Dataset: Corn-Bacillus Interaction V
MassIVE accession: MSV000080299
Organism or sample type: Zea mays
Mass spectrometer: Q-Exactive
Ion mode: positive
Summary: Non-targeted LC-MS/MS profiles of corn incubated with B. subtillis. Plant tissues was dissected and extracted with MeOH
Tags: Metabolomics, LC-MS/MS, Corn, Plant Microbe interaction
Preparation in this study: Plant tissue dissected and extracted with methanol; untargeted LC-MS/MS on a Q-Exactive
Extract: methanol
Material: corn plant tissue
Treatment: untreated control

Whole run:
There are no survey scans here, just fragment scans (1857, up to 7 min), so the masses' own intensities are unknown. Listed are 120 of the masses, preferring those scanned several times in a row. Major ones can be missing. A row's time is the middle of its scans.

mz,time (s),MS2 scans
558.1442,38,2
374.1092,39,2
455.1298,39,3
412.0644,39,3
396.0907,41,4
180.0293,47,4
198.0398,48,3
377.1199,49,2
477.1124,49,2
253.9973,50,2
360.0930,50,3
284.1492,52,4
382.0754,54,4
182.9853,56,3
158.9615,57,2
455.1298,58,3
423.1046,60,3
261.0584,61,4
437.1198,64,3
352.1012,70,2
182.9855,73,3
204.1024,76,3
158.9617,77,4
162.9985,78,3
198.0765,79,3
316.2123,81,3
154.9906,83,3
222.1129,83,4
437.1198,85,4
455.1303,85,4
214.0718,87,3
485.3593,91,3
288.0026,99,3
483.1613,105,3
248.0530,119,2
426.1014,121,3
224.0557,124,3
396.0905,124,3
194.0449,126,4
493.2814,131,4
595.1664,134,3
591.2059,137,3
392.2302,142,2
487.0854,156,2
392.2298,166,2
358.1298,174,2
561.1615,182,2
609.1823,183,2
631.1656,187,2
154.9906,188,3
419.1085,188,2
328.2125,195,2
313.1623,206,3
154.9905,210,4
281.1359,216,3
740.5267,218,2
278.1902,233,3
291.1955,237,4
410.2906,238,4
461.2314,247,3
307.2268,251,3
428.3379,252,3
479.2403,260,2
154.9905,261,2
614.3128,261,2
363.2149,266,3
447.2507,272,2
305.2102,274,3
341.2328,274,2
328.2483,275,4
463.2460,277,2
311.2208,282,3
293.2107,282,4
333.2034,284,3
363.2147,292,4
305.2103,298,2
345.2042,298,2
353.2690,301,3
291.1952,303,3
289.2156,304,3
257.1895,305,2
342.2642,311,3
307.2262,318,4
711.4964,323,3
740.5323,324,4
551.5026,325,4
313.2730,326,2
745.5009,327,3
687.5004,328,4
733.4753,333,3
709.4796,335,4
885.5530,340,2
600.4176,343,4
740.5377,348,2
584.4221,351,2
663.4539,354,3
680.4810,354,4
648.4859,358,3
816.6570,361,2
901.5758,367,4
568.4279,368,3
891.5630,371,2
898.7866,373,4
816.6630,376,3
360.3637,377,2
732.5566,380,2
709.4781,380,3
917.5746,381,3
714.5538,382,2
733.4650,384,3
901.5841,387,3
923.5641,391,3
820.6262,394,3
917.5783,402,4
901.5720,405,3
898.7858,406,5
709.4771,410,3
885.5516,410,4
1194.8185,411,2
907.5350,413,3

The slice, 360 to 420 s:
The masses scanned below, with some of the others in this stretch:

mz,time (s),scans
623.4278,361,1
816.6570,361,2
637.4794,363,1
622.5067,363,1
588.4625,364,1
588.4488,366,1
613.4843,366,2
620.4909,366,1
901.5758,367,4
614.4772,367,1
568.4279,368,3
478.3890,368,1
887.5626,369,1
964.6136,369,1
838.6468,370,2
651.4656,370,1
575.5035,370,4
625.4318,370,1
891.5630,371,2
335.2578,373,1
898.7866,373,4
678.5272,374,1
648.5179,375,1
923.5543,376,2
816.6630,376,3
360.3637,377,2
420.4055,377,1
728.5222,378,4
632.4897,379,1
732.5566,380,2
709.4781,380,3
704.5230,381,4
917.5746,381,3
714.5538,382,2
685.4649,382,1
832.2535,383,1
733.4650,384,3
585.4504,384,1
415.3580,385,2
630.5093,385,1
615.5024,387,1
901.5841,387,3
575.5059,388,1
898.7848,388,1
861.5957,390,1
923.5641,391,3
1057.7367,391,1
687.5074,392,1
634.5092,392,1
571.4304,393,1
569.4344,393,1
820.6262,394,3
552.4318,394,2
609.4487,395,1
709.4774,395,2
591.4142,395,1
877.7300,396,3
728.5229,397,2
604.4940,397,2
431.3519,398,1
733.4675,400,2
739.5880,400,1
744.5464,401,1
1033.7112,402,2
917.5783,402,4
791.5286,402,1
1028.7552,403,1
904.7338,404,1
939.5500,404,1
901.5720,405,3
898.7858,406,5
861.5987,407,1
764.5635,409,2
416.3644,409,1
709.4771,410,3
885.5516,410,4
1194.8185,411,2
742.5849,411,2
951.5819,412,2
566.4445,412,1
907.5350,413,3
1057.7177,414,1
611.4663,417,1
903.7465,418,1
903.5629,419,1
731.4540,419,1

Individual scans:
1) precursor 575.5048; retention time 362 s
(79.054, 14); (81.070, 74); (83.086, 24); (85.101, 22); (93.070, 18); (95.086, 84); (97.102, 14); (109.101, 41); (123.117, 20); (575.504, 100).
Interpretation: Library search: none. Ranked ion formulas (unconfirmed): C37H67O4+ 0.74. The first would be C37H66O4 as [M+H]+. Under C37H67O4+: assigned ions: 123.117 C9H15+, 109.101 C8H13+, 97.102 C7H13+, 95.086 C7H11+, 93.070 C7H9+, 85.101 C6H13+, 83.086 C6H11+, 81.070 C6H9+, 79.054 C6H7+.

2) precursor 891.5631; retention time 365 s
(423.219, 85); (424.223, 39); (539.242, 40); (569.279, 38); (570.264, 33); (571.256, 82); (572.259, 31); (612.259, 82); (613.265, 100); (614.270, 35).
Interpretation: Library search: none. No formula scored well.

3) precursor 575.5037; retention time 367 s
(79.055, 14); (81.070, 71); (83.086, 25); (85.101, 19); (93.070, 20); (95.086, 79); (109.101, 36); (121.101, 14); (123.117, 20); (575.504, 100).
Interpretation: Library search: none. Ranked ion formulas (unconfirmed): C37H67O4+ 0.76. Under C37H67O4+: fragments: 123.117 C9H15+, 121.101 C9H13+, 109.101 C8H13+, 95.086 C7H11+, 93.070 C7H9+, 85.101 C6H13+, 83.086 C6H11+, 81.070 C6H9+, 79.055 C6H7+.

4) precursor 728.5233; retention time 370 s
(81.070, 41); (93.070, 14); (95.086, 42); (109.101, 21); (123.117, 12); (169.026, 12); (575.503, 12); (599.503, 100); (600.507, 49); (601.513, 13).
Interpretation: Likely CCCCCC=CCC=CCCCCCCCC(=O)OCC(COP(=O)(O)OC)OC(=O)CCCCCCCC=CCC=CCCCCC or a close isomer (C40H71O8P, [M+NH4]+). (p = 0.72).
Annotated peaks:
  81.070 = C6H9+
  93.070 = C7H9+
  95.086 = C7H11+
  109.101 = C8H13+
  123.117 = C9H15+
  169.026 = C4H10O5P+
  575.503 = C37H67O4+
  599.503 = C39H67O4+

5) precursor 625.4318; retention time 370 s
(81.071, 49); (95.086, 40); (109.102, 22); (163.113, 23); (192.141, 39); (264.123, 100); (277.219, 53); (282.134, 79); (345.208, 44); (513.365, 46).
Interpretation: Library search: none. No formula scored well. Low-mass fragments fit 109.102 C8H13+, 95.086 C7H11+, 81.071 C6H9+.

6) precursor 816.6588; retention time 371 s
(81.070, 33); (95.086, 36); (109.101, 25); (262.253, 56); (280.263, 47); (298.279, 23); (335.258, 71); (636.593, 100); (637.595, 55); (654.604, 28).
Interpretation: C46H90NO10+; most likely C46H89NO10 as [M+H]+. No structure assigned. A better scan would help confirm this. (p = 0.77).
Annotated peaks:
  81.070 = C6H9+
  95.086 = C7H11+
  109.101 = C8H13+
  262.253 = C18H32N+
  280.263 = C18H34NO+
  335.258 = C21H35O3+
  636.593 = C40H78NO4+
  637.595 = C44H77O2+
  654.604 = C40H80NO5+

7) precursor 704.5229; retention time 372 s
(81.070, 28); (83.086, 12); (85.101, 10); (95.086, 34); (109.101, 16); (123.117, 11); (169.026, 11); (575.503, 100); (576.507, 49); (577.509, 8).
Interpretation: [M+NH4]+ of C38H71O8P; a weak lead is CCCCCC=CCC=CCCCCCCCC(=O)OC(COC(=O)CCCCCCCCCCCCCCC)COP(=O)(O)OC or something close to it. (p = 0.54).
Annotated peaks:
  81.070 = C6H9+
  83.086 = C6H11+
  85.101 = C6H13+
  95.086 = C7H11+
  109.101 = C8H13+
  123.117 = C9H15+
  169.026 = C4H10O5P+
  575.503 = C37H67O4+

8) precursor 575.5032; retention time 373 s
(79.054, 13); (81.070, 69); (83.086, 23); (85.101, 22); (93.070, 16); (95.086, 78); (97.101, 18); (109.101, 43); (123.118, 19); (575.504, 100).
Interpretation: Tentative composition C37H67O4+. This spectrum alone may not be enough to confirm it. (p = 0.65).
Annotated peaks:
  79.054 = C6H7+
  81.070 = C6H9+
  83.086 = C6H11+
  85.101 = C6H13+
  93.070 = C7H9+
  95.086 = C7H11+
  97.101 = C7H13+
  109.101 = C8H13+
  575.504 = C37H67O4+ (precursor)

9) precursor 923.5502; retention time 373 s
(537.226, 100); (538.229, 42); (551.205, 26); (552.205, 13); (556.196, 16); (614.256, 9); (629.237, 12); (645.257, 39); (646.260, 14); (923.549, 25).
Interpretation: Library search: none. No formula scored well.

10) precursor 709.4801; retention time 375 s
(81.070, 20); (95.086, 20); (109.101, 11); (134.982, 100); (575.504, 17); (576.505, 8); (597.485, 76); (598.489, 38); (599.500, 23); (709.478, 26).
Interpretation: C38H71NaO8P+; most likely C38H71O8P as [M+Na]+. No structure assigned. (p = 0.96). Class: Glycerophospholipids.
Annotated peaks:
  81.070 = C6H9+
  95.086 = C7H11+
  109.101 = C8H13+
  134.982 = CH5NaO4P+
  599.500 = C37H68NaO4+
  709.478 = C38H71NaO8P+ (precursor)
Structure candidates for C38H71O8P [M+Na]+, most likely first:
  CCCCCC=CCC=CCCCCCCCC(=O)OC(COC(=O)CCCCCCCCCCCCCCC)COP(=O)(O)OC: 18%
  CCCCCCC=CCC=CCCCCCCCC(=O)OC(COC(=O)CCCCCCCCCCCCCC)COP(=O)(O)OC: 4%
  CCCCC=CCC=CCCCCCCCC(=O)OC(COC(=O)CCCCCCCCCCCCCCCC)COP(=O)(O)OC: 3%
  CCCCCC=CCC=CCCCCCCCCCC(=O)OC(COC(=O)CCCCCCCCCCCCC)COP(=O)(O)OC: 3%
  CCCCCC=CCC=CCCCCCCCC(=O)OCC(COP(=O)(O)OC)OC(=O)CCCCCCCCCCCCCCC (in silico): 3%
  other: 69%

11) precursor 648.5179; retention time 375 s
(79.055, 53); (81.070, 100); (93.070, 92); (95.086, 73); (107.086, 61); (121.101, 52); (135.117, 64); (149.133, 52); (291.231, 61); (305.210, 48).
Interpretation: Tentative composition C39H70NO6+.
Annotated peaks:
  79.055 = C6H7+
  81.070 = C6H9+
  93.070 = C7H9+
  95.086 = C7H11+
  107.086 = C8H11+
  121.101 = C9H13+
  135.117 = C10H15+
  149.133 = C11H17+
  291.231 = C19H31O2+
  305.210 = C19H29O3+

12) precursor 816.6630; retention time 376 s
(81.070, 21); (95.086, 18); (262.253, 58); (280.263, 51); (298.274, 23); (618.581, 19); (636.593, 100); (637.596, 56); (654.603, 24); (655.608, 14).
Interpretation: C46H90NO10+; most likely C46H89NO10 as [M+H]+. No structure assigned. (p = 0.84).
Annotated peaks:
  81.070 = C6H9+
  95.086 = C7H11+
  262.253 = C18H32N+
  280.263 = C18H34NO+
  298.274 = C18H36NO2+
  618.581 = C40H76NO3+
  636.593 = C40H78NO4+
  637.596 = C44H77O2+
  654.603 = C40H80NO5+

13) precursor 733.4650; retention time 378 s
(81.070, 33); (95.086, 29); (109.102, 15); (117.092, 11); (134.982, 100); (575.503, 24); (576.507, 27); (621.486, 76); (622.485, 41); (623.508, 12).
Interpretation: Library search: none. No formula scored well. Low-mass fragments fit 109.102 C8H13+, 95.086 C7H11+, 81.070 C6H9+.

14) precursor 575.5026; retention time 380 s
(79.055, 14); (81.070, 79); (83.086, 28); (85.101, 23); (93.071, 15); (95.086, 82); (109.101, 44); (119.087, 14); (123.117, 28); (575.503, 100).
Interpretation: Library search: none. No formula scored well. Low-mass fragments fit 123.117 C9H15+, 109.101 C8H13+, 95.086 C7H11+, 93.071 C7H9+, 85.101 C6H13+, 83.086 C6H11+, 81.070 C6H9+, 79.055 C6H7+.

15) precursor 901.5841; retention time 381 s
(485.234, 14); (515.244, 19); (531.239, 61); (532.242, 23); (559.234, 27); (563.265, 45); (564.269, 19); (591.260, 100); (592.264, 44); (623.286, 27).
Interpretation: C56H77N4O6+; most likely C56H76N4O6 as [M+H]+. No structure assigned. (p = 0.74).
Annotated peaks:
  531.239 = C33H31N4O3+
  559.234 = C34H31N4O4+
  563.265 = C34H35N4O4+
  591.260 = C35H35N4O5+
  623.286 = C36H39N4O6+
Structure candidates for C56H76N4O6 [M+H]+, most likely first:
  C=CC1=C(C)C2=NC1=CC1=NC(=CC3=C(C)C4=C(O)C(OC)(C(=O)OC)C(=C5NC(=C2)C(C)C5CCC(=O)OCC=C(C)CCCC(C)CCCC(C)CCCC(C)C)C4=N3)C(CC)=C1C: 19%
  other: 81%

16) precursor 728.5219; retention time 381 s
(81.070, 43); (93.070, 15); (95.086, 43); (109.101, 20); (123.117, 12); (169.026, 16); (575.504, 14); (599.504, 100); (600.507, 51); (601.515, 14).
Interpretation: Likely CCCCCC=CCC=CCCCCCCCC(=O)OCC(COP(=O)(O)OC)OC(=O)CCCCCCCC=CCC=CCCCCC or a close isomer (C40H71O8P, [M+NH4]+). (p = 0.72).
Annotated peaks:
  81.070 = C6H9+
  93.070 = C7H9+
  95.086 = C7H11+
  109.101 = C8H13+
  123.117 = C9H15+
  169.026 = C4H10O5P+
  575.504 = C37H67O4+
  599.504 = C39H67O4+

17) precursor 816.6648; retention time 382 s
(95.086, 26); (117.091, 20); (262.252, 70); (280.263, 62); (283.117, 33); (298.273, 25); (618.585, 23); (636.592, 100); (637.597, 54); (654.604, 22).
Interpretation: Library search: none. No formula scored well. Low-mass fragments fit 95.086 C7H11+.

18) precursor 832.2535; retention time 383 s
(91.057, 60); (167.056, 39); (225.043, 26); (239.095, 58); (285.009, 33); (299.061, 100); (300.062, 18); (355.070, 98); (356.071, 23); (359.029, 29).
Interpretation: Reads as siloxane background ion. (p = 0.95)

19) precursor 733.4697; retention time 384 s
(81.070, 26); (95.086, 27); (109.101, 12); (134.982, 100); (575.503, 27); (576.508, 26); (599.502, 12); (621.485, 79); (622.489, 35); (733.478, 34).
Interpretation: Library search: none. No formula scored well. Low-mass fragments fit 109.101 C8H13+, 95.086 C7H11+, 81.070 C6H9+.

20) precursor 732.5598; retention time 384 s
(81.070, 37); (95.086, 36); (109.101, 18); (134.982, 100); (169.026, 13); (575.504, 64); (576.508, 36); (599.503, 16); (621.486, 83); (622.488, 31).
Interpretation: Tentative composition C40H79NO8P+. (p = 0.76).
Annotated peaks:
  81.070 = C6H9+
  95.086 = C7H11+
  109.101 = C8H13+
  169.026 = C4H10O5P+
  575.504 = C37H67O4+
  599.503 = C39H67O4+
  621.486 = C34H70O7P+

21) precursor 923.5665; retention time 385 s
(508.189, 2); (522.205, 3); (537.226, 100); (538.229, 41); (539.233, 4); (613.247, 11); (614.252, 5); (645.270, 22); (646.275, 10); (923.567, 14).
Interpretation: Appears at about the same time as scan 15, and the two masses fit one molecule, C56H76N4O6, as [M+H]+ there and [M+Na]+ here. The ion is then C56H76N4NaO6+.
Annotated peaks:
  613.247 = C37H36NNaO6+•
  923.567 = C56H76N4NaO6+ (precursor)

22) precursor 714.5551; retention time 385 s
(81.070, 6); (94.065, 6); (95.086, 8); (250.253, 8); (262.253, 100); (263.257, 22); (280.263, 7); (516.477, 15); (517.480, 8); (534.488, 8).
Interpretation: Tentatively the lipid HexCer 34:2;O3 (C40H75NO9, [M+H]+). (p = 0.57).
Annotated peaks:
  81.070 = C6H9+
  94.065 = C6H8N+
  95.086 = C7H11+
  250.253 = C17H32N+
  262.253 = C18H32N+
  280.263 = C18H34NO+
  516.477 = C34H62NO2+
  534.488 = C34H64NO3+

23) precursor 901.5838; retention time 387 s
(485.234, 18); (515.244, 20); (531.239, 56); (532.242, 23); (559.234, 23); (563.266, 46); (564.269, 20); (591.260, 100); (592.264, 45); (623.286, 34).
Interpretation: C56H77N4O6+; most likely C56H76N4O6 as [M+H]+. No structure assigned. (p = 0.74).
Annotated peaks:
  531.239 = C33H31N4O3+
  559.234 = C34H31N4O4+
  563.266 = C34H35N4O4+
  591.260 = C35H35N4O5+
  623.286 = C36H39N4O6+
Structure candidates for C56H76N4O6 [M+H]+, most likely first:
  C=CC1=C(C)C2=NC1=CC1=NC(=CC3=C(C)C4=C(O)C(OC)(C(=O)OC)C(=C5NC(=C2)C(C)C5CCC(=O)OCC=C(C)CCCC(C)CCCC(C)CCCC(C)C)C4=N3)C(CC)=C1C: 19%
  other: 81%

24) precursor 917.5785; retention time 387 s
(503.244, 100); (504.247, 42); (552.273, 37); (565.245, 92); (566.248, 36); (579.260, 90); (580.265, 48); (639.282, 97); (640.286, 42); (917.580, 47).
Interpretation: Tentative composition C56H77N4O7+. (p = 0.54).
Annotated peaks:
  565.245 = C33H33N4O5+
  579.260 = C34H35N4O5+
  580.265 = C34H36N4O5+•
  639.282 = C36H39N4O7+
  917.580 = C56H77N4O7+ (precursor)
Structure candidates for C56H76N4O7 [M+H]+, most likely first:
  C=Cc1c(C)c2cc3nc(c4c5nc(cc6[nH]c(cc1[nH]2)c(C)c6CC)C(C)=C5C(=O)OC4(OC)C(=O)OC)C(CCC(=O)OCC=C(C)CCCC(C)CCCC(C)CCCC(C)C)C3C: 27%
  C=Cc1c2[nH]c(c1C)C=C1N=C(C(=C(O)C(=O)OC)C3=NC(=CC4=NC(=C2)C(C)=C4CC)C(C)=C3C(=O)OC)C(CCC(=O)OCC=C(C)CCCC(C)CCCC(C)CCCC(C)C)C1C: 4%
  other: 69%

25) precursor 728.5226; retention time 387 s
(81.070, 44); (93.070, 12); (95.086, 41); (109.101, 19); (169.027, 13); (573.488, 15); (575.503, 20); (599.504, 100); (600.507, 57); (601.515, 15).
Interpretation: Likely CCCCCC=CCC=CCCCCCCCC(=O)OCC(COP(=O)(O)OC)OC(=O)CCCCCCCC=CCC=CCCCCC or a close isomer (C40H71O8P, [M+NH4]+). (p = 0.71).
Annotated peaks:
  81.070 = C6H9+
  93.070 = C7H9+
  95.086 = C7H11+
  109.101 = C8H13+
  169.027 = C4H10O5P+
  573.488 = C37H65O4+
  575.503 = C37H67O4+
  599.504 = C39H67O4+

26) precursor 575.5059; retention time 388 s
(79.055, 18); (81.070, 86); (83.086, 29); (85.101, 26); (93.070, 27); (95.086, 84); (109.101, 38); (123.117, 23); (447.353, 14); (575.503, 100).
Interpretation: C37H67O4+; most likely C37H68O5 as [M+H-H2O]+. No structure assigned. (p = 0.92).
Annotated peaks:
  79.055 = C6H7+
  81.070 = C6H9+
  83.086 = C6H11+
  85.101 = C6H13+
  93.070 = C7H9+
  95.086 = C7H11+
  109.101 = C8H13+
  123.117 = C9H15+
  575.503 = C37H67O4+ (precursor)

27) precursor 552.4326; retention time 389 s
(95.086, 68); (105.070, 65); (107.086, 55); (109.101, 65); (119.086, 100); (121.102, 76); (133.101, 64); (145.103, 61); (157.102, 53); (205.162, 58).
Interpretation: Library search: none. No formula scored well. Low-mass fragments fit 157.102 C12H13+, 133.101 C10H13+, 121.102 C9H13+, 119.086 C9H11+, 109.101 C8H13+, 107.086 C8H11+, 105.070 C8H9+, 95.086 C7H11+.

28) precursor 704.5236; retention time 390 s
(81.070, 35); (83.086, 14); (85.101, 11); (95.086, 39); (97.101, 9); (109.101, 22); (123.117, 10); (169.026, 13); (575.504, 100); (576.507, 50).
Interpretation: [M+NH4]+ of C38H71O8P; a weak lead is CCCCCC=CCC=CCCCCCCCC(=O)OC(COC(=O)CCCCCCCCCCCCCCC)COP(=O)(O)OC or something close to it. (p = 0.54).
Annotated peaks:
  81.070 = C6H9+
  83.086 = C6H11+
  85.101 = C6H13+
  95.086 = C7H11+
  97.101 = C7H13+
  109.101 = C8H13+
  123.117 = C9H15+
  169.026 = C4H10O5P+
  575.504 = C37H67O4+

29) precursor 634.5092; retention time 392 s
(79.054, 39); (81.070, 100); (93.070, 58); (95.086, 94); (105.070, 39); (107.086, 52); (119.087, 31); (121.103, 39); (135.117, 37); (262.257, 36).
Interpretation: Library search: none. No formula scored well. Low-mass fragments fit 135.117 C10H15+, 107.086 C8H11+, 105.070 C8H9+, 95.086 C7H11+, 93.070 C7H9+, 81.070 C6H9+, 79.054 C6H7+.

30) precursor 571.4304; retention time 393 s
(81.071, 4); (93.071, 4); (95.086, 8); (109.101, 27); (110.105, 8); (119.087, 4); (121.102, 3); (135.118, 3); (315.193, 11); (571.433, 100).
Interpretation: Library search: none. No formula scored well. Low-mass fragments fit 109.101 C8H13+, 95.086 C7H11+, 93.071 C7H9+, 81.071 C6H9+.

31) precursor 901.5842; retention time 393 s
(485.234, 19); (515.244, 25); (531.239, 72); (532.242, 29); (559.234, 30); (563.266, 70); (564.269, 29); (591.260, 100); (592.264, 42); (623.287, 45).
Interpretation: C56H77N4O6+; most likely C56H76N4O6 as [M+H]+. No structure assigned. (p = 0.74).
Annotated peaks:
  531.239 = C33H31N4O3+
  559.234 = C34H31N4O4+
  563.266 = C34H35N4O4+
  591.260 = C35H35N4O5+
  623.287 = C36H39N4O6+
Structure candidates for C56H76N4O6 [M+H]+, most likely first:
  C=CC1=C(C)C2=NC1=CC1=NC(=CC3=C(C)C4=C(O)C(OC)(C(=O)OC)C(=C5NC(=C2)C(C)C5CCC(=O)OCC=C(C)CCCC(C)CCCC(C)CCCC(C)C)C4=N3)C(CC)=C1C: 19%
  other: 81%

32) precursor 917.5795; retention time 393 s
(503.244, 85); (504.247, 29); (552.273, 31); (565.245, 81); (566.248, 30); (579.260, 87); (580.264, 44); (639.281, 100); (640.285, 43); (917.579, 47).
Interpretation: Tentative composition C56H77N4O7+. (p = 0.54).
Annotated peaks:
  565.245 = C33H33N4O5+
  579.260 = C34H35N4O5+
  639.281 = C36H39N4O7+
  917.579 = C56H77N4O7+ (precursor)
Structure candidates for C56H76N4O7 [M+H]+, most likely first:
  C=Cc1c(C)c2cc3nc(c4c5nc(cc6[nH]c(cc1[nH]2)c(C)c6CC)C(C)=C5C(=O)OC4(OC)C(=O)OC)C(CCC(=O)OCC=C(C)CCCC(C)CCCC(C)CCCC(C)C)C3C: 27%
  C=Cc1c2[nH]c(c1C)C=C1N=C(C(=C(O)C(=O)OC)C3=NC(=CC4=NC(=C2)C(C)=C4CC)C(C)=C3C(=O)OC)C(CCC(=O)OCC=C(C)CCCC(C)CCCC(C)CCCC(C)C)C1C: 4%
  other: 69%

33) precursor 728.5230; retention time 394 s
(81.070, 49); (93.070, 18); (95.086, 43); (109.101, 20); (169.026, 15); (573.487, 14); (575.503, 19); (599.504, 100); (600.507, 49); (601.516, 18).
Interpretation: Likely CCCCCC=CCC=CCCCCCCCC(=O)OCC(COP(=O)(O)OC)OC(=O)CCCCCCCC=CCC=CCCCCC or a close isomer (C40H71O8P, [M+NH4]+). (p = 0.71).
Annotated peaks:
  81.070 = C6H9+
  93.070 = C7H9+
  95.086 = C7H11+
  109.101 = C8H13+
  169.026 = C4H10O5P+
  573.487 = C37H65O4+
  575.503 = C37H67O4+
  599.504 = C39H67O4+
  601.516 = C39H69O4+

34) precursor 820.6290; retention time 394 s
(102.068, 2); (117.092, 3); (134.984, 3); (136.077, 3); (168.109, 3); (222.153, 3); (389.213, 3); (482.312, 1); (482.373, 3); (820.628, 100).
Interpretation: The ion is C46H87NNaO9+. This ion alone may not settle the call.

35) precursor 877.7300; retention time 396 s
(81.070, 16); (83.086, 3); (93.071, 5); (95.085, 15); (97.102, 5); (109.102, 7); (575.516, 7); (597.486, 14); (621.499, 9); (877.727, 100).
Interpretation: Tentative composition C57H97O6+. (p = 0.82).
Annotated peaks:
  81.070 = C6H9+
  83.086 = C6H11+
  93.071 = C7H9+
  95.085 = C7H11+
  97.102 = C7H13+
  575.516 = C41H67O+
  597.486 = C39H65O4+
  877.727 = C57H97O6+ (precursor)

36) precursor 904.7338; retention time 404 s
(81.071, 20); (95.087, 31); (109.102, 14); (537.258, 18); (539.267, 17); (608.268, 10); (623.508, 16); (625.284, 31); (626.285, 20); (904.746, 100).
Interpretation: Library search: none. No formula scored well. Low-mass fragments fit 109.102 C8H13+, 81.071 C6H9+.

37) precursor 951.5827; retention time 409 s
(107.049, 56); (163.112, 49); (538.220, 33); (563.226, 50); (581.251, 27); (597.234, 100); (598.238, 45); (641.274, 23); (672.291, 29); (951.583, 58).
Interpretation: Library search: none. No formula scored well.

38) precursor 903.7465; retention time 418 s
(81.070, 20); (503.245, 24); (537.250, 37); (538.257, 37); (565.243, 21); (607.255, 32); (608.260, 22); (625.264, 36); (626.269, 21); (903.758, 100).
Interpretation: Tentative composition C57H100NaO6+. This ion alone may not settle the call. Much of the strong signal is not assigned to this ion.

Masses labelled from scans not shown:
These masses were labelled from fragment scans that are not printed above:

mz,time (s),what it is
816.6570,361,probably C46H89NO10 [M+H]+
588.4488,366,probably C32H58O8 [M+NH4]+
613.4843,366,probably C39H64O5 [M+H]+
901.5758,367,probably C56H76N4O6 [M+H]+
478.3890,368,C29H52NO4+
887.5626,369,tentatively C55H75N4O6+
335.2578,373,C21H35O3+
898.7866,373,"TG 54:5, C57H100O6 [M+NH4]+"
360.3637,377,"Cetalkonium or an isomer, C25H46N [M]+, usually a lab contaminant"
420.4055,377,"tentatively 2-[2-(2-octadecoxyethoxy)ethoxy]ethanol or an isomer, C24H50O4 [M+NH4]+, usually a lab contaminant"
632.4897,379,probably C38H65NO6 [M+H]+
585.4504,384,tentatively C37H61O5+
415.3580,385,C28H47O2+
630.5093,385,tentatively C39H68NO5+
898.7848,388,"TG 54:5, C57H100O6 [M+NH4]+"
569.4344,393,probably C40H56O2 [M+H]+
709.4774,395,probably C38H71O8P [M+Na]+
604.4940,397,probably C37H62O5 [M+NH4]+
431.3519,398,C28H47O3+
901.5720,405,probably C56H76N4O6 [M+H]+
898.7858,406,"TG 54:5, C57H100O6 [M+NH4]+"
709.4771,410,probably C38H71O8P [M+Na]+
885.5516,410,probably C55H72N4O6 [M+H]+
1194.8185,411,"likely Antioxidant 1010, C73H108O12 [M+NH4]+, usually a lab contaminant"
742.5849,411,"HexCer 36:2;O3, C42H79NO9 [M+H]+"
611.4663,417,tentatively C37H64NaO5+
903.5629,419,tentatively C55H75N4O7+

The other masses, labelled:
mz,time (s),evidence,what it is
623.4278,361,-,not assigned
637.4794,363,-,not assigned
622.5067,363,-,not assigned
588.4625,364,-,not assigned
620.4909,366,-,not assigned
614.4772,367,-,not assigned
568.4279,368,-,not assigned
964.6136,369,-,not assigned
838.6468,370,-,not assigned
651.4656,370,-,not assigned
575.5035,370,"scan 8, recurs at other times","tentatively C37H67O4+ (perhaps background, or a peak's tail)"
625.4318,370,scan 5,not assigned
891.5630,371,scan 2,not assigned
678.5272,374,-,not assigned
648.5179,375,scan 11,tentatively C39H70NO6+
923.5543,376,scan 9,not assigned
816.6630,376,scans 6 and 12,probably C46H89NO10 [M+H]+
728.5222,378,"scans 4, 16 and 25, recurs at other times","likely CCCCCC=CCC=CCCCCCCCC(=O)OCC(COP(=O)(O)OC)OC(=O)CCCCCCCC=CCC=CCCCCC or an isomer, C40H71O8P [M+NH4]+ (perhaps background, or a peak's tail)"
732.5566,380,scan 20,tentatively C40H79NO8P+
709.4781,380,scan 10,probably C38H71O8P [M+Na]+
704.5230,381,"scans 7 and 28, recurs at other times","tentatively CCCCCC=CCC=CCCCCCCCC(=O)OC(COC(=O)CCCCCCCCCCCCCCC)COP(=O)(O)OC or an isomer, C38H71O8P [M+NH4]+ (perhaps background, or a peak's tail)"
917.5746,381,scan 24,tentatively C56H77N4O7+
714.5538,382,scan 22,"tentatively HexCer 34:2;O3, C40H75NO9 [M+H]+"
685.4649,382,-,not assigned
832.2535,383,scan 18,probably a siloxane background ion
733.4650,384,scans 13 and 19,not assigned
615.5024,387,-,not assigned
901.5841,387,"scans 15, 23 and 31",probably C56H76N4O6 [M+H]+
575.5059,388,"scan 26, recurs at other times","probably C37H68O5 [M+H-H2O]+ (perhaps background, or a peak's tail)"
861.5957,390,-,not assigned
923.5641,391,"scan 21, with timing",probably [M+Na]+ of the molecule that gives 901.5841 (C56H76N4O6)
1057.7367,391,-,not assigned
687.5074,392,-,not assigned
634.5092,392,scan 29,not assigned
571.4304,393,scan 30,not assigned
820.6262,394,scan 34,probably C46H87NNaO9+
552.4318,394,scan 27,not assigned
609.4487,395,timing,probably [M+Na]+ of the molecule that gives 604.4940 (C37H62O5)
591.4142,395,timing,probably [M+Na]+ of the molecule that gives 569.4344 (C40H56O2)
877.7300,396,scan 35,tentatively C57H97O6+
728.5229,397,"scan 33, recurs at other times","likely CCCCCC=CCC=CCCCCCCCC(=O)OCC(COP(=O)(O)OC)OC(=O)CCCCCCCC=CCC=CCCCCC or an isomer, C40H71O8P [M+NH4]+ (perhaps background, or a peak's tail)"
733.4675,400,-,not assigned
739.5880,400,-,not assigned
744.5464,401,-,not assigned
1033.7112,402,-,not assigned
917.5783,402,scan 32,tentatively C56H77N4O7+
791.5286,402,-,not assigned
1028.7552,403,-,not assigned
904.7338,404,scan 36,not assigned
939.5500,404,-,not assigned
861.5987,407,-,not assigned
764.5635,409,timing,probably [M+Na]+ of the molecule that gives 742.5849 (HexCer 36:2;O3)
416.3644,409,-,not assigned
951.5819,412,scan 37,not assigned
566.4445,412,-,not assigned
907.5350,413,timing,probably [M+Na]+ of the molecule that gives 885.5516 (C55H72N4O6)
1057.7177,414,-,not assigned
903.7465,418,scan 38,tentatively C57H100NaO6+ (the spectrum may be mixed)
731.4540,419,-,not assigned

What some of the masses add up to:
- At 387 s, 2 masses probably come from one molecule, C56H76N4O6: 901.5841 [M+H]+ and 923.5641 [M+Na]+.
- At 393 s, 2 masses probably come from one molecule, C40H56O2: 569.4344 [M+H]+ and 591.4142 [M+Na]+.
- At 397 s, 2 masses probably come from one molecule, C37H62O5: 604.4940 [M+NH4]+ and 609.4487 [M+Na]+.
- At 410 s, 2 masses probably come from one molecule, C55H72N4O6: 885.5516 [M+H]+ and 907.5350 [M+Na]+.
- At 411 s, 2 masses probably come from one molecule, HexCer 36:2;O3 (C42H79NO9): 742.5849 [M+H]+ and 764.5635 [M+Na]+.